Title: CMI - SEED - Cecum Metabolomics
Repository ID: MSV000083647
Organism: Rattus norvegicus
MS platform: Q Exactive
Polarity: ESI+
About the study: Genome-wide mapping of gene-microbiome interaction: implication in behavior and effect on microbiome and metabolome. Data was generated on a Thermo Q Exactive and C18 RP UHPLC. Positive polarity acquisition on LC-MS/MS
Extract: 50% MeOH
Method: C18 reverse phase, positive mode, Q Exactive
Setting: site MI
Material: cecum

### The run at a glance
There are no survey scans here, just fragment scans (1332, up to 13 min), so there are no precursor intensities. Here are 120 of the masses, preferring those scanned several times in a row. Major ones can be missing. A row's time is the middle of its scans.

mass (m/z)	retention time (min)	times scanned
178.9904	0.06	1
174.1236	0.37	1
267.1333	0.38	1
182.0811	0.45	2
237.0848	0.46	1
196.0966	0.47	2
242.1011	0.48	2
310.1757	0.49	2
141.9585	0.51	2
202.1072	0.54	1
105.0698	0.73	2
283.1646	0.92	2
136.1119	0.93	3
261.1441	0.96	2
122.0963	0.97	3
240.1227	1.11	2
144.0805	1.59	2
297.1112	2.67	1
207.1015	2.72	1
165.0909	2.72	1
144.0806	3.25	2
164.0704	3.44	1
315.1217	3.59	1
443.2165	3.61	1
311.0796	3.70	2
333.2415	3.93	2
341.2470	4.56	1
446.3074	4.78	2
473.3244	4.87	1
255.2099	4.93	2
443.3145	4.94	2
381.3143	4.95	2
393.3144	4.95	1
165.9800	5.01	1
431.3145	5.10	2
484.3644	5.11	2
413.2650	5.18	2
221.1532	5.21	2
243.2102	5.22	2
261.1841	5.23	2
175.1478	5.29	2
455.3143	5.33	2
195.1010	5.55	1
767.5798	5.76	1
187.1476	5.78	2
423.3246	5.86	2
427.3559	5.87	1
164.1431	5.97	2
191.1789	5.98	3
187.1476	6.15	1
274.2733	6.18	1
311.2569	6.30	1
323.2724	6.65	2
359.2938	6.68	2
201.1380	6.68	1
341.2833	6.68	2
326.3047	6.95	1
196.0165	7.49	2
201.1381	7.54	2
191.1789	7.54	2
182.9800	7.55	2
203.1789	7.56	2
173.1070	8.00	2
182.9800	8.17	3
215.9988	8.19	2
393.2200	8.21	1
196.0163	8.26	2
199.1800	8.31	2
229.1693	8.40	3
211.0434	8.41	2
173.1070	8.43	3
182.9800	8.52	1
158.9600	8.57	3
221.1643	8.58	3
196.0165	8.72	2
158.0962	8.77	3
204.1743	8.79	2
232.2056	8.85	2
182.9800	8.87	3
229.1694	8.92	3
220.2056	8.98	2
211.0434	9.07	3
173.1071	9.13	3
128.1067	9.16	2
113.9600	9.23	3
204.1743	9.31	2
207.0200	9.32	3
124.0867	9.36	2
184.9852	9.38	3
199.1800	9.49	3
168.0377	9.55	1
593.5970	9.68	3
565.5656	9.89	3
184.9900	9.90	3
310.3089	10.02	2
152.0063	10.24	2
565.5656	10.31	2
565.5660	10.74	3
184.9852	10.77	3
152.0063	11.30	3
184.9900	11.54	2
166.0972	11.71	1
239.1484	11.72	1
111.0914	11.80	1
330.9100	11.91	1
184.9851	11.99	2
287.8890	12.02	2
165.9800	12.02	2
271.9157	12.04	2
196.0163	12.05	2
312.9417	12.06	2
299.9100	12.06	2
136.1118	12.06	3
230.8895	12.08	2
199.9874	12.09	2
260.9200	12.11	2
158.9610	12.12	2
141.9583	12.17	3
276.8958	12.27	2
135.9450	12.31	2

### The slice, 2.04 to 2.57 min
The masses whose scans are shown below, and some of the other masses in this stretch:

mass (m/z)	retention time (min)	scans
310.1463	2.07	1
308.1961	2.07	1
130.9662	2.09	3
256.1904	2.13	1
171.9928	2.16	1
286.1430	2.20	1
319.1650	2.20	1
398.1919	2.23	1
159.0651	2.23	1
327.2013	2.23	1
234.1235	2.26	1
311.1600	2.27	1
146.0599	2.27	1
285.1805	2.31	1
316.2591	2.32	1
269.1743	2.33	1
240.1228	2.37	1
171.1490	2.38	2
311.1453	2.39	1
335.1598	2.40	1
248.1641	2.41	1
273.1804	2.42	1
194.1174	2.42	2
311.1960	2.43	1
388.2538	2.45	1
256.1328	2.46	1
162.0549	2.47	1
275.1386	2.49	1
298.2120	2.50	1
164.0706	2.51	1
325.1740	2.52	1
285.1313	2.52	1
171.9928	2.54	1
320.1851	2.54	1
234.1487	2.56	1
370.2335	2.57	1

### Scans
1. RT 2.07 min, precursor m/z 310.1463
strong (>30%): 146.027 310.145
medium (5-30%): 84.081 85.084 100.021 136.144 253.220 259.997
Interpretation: Best ion formula, uncertain: C16H24NO3S+. This scan alone may not settle the call. Confidence 0.80.
Peaks: m/z 84.081 C5H10N+; m/z 100.021 C4H6NS+; m/z 146.027 C5H8NO2S+; m/z 310.145 C16H24NO3S+ precursor
Chance of each structure for C16H23NO3S [M+H]+: CCC(C)(C)c1ccc(OCC2NC(C(=O)O)CS2)cc1, p=0.25; Cc1ccc(C(C)(C)C)c(OCC2NC(C(=O)O)CS2)c1, p=0.08; none of these, p=0.67

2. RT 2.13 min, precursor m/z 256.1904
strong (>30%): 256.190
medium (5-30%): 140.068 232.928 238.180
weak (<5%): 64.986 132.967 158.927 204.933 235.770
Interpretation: Best ion formula, uncertain: C14H26NO3+. This scan alone may not settle the call.

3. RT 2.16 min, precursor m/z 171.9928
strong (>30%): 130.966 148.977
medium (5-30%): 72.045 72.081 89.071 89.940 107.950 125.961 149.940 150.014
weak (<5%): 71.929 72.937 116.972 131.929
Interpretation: Likely inorganic or metal-containing ion. Confidence 0.80.

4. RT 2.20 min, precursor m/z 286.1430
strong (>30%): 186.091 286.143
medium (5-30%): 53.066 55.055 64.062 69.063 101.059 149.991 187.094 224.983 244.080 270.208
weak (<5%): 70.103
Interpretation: C17H20NO3+; most likely C17H19NO3 as [M+H]+. No structure assigned. This scan alone may not settle the call. Confidence 0.81.
Peaks: m/z 55.055 C4H7+; m/z 101.059 C5H9O2+; m/z 186.091 C12H12NO+; m/z 286.143 C17H20NO3+ precursor

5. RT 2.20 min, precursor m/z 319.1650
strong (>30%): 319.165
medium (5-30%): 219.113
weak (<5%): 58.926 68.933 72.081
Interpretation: Best ion formula, uncertain: C17H23N2O4+. This scan alone may not settle the call. Confidence 0.70.
Peaks: m/z 72.081 C4H10N+; m/z 219.113 C12H15N2O2+; m/z 319.165 C17H23N2O4+ precursor

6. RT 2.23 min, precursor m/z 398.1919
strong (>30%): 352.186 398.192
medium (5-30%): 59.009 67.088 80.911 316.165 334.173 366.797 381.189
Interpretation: Losses from the precursor: CH2O2 to 352.186. Candidate ion formulas, none certain: C18H28N3O7+, score 0.52. Top candidate: [M+H]+ of C18H27N3O7. Under C18H28N3O7+: fragments: 352.186 C17H26N3O5+, 316.165 C17H22N3O3+.

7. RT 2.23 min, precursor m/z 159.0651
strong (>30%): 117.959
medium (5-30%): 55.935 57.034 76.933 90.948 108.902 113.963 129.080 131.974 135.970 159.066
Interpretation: Likely inorganic or metal-containing ion. This scan alone may not settle the call. Confidence 0.78.

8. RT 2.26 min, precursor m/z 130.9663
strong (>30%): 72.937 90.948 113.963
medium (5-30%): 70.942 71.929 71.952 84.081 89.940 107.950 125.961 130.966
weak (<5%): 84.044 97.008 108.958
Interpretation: Likely inorganic or metal-containing ion. Confidence 0.80.

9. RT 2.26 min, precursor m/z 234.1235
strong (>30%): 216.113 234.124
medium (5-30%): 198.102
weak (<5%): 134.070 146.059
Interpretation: Best ion formula, uncertain: C12H16N3O2+. Confidence 0.68.
Peaks: m/z 134.070 C7H8N3+; m/z 146.059 C9H8NO+ loss of C3H8N2O; m/z 198.102 C12H12N3+ loss of 2 H2O; m/z 216.113 C12H14N3O+ loss of H2O; m/z 234.124 C12H16N3O2+ precursor

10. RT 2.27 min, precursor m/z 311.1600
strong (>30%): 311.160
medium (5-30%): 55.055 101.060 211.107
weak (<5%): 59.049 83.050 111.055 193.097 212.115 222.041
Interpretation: Best ion formula, uncertain: C15H23N2O5+. This scan alone may not settle the call. Confidence 0.70.
Peaks: m/z 55.055 C4H7+; m/z 59.049 C3H7O+; m/z 83.050 C5H7O+; m/z 101.060 C5H9O2+; m/z 111.055 C5H7N2O+; m/z 193.097 C10H13N2O2+; m/z 211.107 C10H15N2O3+; m/z 311.160 C15H23N2O5+ precursor

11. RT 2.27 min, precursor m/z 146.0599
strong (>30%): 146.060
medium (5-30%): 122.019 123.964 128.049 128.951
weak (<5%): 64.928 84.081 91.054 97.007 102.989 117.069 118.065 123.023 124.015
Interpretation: The ion is C9H8NO+.

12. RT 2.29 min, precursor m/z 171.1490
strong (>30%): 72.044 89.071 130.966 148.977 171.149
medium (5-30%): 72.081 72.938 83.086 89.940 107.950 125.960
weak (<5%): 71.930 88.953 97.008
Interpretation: Best ion formula, uncertain: C9H19N2O+. Some main peaks are unassigned, so the spectrum may be mixed.

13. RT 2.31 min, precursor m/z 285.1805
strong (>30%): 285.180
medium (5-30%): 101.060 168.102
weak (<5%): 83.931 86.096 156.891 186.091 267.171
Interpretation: C14H25N2O4+; most likely C14H24N2O4 as [M+H]+. No structure assigned. This scan alone may not settle the call. Confidence 0.78.
Peaks: m/z 86.096 C5H12N+; m/z 101.060 C5H9O2+; m/z 168.102 C9H14NO2+; m/z 186.091 C12H12NO+; m/z 285.180 C14H25N2O4+ precursor

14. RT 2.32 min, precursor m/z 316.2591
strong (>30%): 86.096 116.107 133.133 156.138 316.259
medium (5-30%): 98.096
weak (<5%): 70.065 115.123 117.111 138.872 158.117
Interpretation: Candidate ion formulas, none certain: C16H34N3O3+, score 0.83. Top candidate: [M+H]+ of C16H33N3O3. Under C16H34N3O3+: assigned ions: 156.138 C9H18NO+, 133.133 C6H17N2O+, 116.107 C6H14NO+, 98.096 C6H12N+, 86.096 C5H12N+.

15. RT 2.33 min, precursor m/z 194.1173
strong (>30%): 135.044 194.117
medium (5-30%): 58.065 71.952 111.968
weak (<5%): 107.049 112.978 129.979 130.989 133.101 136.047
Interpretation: Tentatively (4-carboxyphenyl)methyl-trimethylazanium, C[N+](C)(C)Cc1ccc(C(=O)O)cc1 (C11H16NO2, [M]+). Confidence 0.57.
Peaks: m/z 58.065 C3H8N+; m/z 107.049 C7H7O+ loss of C4H9NO; m/z 135.044 C8H7O2+ loss of C3H9N; m/z 194.117 C11H16NO2+ precursor
Chance of each structure for C11H16NO2 [M]+: (4-carboxyphenyl)methyl-trimethylazanium, C[N+](C)(C)Cc1ccc(C(=O)O)cc1, p=0.57; (3-carboxyphenyl)methyl-trimethylazanium, C[N+](C)(C)Cc1cccc(C(=O)O)c1, p=0.06; none of these, p=0.37

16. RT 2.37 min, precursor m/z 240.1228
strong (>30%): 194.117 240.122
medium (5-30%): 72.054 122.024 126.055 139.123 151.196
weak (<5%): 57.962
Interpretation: Best ion formula, uncertain: C12H18NO4+. Confidence 0.70.
Peaks: m/z 122.024 C6H4NO2+; m/z 126.055 C6H8NO2+; m/z 194.117 C11H16NO2+ loss of CH2O2; m/z 240.122 C12H18NO4+ precursor

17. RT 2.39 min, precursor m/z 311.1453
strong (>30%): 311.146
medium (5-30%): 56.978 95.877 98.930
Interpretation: Best ion formula, uncertain: C14H24NaO6+. This ion alone may not settle the call.

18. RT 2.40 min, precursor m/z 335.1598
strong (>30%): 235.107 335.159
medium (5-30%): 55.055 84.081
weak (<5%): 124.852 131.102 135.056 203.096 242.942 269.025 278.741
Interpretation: C17H23N2O5+; most likely C17H22N2O5 as [M+H]+. No structure assigned. This scan alone may not settle the call. Confidence 0.77.
Peaks: m/z 55.055 C4H7+; m/z 84.081 C5H10N+; m/z 135.056 C7H7N2O+; m/z 235.107 C12H15N2O3+; m/z 335.159 C17H23N2O5+ precursor

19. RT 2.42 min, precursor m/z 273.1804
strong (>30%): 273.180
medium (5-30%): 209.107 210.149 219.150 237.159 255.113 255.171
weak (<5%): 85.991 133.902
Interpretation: Best ion formula, uncertain: C13H25N2O4+. This scan alone may not settle the call. Confidence 0.69.
Peaks: m/z 210.149 C12H20NO2+ loss of CH5NO2; m/z 237.159 C13H21N2O2+ loss of 2 H2O; m/z 255.171 C13H23N2O3+ loss of H2O; m/z 273.180 C13H25N2O4+ precursor

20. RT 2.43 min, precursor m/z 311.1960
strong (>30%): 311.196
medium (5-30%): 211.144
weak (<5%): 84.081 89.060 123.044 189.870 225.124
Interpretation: C16H27N2O4+; most likely C16H26N2O4 as [M+H]+. No structure assigned. Confidence 0.74.
Peaks: m/z 84.081 C5H10N+; m/z 123.044 C7H7O2+; m/z 211.144 C11H19N2O2+; m/z 225.124 C11H17N2O3+ loss of C5H10O; m/z 311.196 C16H27N2O4+ precursor

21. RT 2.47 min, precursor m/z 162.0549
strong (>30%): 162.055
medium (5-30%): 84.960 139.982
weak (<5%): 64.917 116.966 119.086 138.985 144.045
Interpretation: Reads as magnesium adduct ion (MgC3H12N3OS+). Confidence 0.56.

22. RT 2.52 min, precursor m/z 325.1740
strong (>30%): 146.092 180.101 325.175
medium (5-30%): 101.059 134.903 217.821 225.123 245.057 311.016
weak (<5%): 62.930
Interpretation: Best ion formula, uncertain: C16H25N2O5+. This scan alone may not settle the call. Confidence 0.61.
Peaks: m/z 101.059 C5H9O2+; m/z 180.101 C10H14NO2+; m/z 225.123 C11H17N2O3+; m/z 325.175 C16H25N2O5+ precursor

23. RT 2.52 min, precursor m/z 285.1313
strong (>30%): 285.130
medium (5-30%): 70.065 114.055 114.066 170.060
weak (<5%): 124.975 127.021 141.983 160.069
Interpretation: By mass alone: 114.066 C4H8N3O+, 114.055 C5H8NO2+, 70.065 C4H8N+. Possible markers: 70.065 (proline immonium).

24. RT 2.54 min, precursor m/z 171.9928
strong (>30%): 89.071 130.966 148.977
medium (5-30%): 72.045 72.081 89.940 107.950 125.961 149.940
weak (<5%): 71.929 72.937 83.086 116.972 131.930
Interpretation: Likely inorganic or metal-containing ion. Confidence 0.80.

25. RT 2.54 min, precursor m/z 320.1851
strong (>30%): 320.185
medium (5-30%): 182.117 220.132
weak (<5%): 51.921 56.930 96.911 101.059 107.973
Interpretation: C18H26NO4+; most likely C18H25NO4 as [M+H]+. No structure assigned. This scan alone may not settle the call. Confidence 0.83.
Peaks: m/z 101.059 C5H9O2+; m/z 182.117 C10H16NO2+; m/z 220.132 C13H18NO2+; m/z 320.185 C18H26NO4+ precursor

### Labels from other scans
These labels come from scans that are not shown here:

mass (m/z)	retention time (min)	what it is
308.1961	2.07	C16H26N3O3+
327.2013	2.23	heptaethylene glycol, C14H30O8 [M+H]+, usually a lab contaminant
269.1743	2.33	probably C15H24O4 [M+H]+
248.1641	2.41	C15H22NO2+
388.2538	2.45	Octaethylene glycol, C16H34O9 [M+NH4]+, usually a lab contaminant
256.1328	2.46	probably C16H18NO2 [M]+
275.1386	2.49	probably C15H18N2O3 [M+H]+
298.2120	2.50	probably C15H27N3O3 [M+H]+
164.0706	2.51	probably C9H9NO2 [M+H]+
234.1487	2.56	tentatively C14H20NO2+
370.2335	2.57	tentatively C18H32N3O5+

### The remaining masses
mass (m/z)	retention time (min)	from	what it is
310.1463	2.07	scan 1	tentatively C16H24NO3S+
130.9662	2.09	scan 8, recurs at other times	probably an inorganic or metal-containing ion (perhaps background, or a peak's tail)
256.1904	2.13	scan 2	tentatively C14H26NO3+
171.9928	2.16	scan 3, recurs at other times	probably an inorganic or metal-containing ion (perhaps background, or a peak's tail)
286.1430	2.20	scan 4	probably C17H19NO3 [M+H]+
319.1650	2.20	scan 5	tentatively C17H23N2O4+
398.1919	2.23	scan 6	unlabelled
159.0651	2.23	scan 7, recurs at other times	probably an inorganic or metal-containing ion (perhaps background, or a peak's tail)
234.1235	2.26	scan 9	tentatively C12H16N3O2+
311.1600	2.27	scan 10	tentatively C15H23N2O5+
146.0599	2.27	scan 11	probably C9H8NO+
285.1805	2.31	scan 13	probably C14H24N2O4 [M+H]+
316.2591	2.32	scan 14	unlabelled
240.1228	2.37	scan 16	tentatively C12H18NO4+
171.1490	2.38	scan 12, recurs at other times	tentatively C9H19N2O+ (the spectrum may be mixed) (perhaps background, or a peak's tail)
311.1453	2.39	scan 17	tentatively C14H24NaO6+
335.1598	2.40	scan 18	probably C17H22N2O5 [M+H]+
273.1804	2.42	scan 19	tentatively C13H25N2O4+
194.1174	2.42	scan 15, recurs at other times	tentatively (4-carboxyphenyl)methyl-trimethylazanium, C11H16NO2 [M]+, usually a lab contaminant (perhaps background, or a peak's tail)
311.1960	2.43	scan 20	probably C16H26N2O4 [M+H]+
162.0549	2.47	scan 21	probably a magnesium adduct ion
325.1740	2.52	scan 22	tentatively C16H25N2O5+
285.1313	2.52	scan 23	unlabelled
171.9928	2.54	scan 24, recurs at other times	probably an inorganic or metal-containing ion (perhaps background, or a peak's tail)
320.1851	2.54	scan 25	probably C18H25NO4 [M+H]+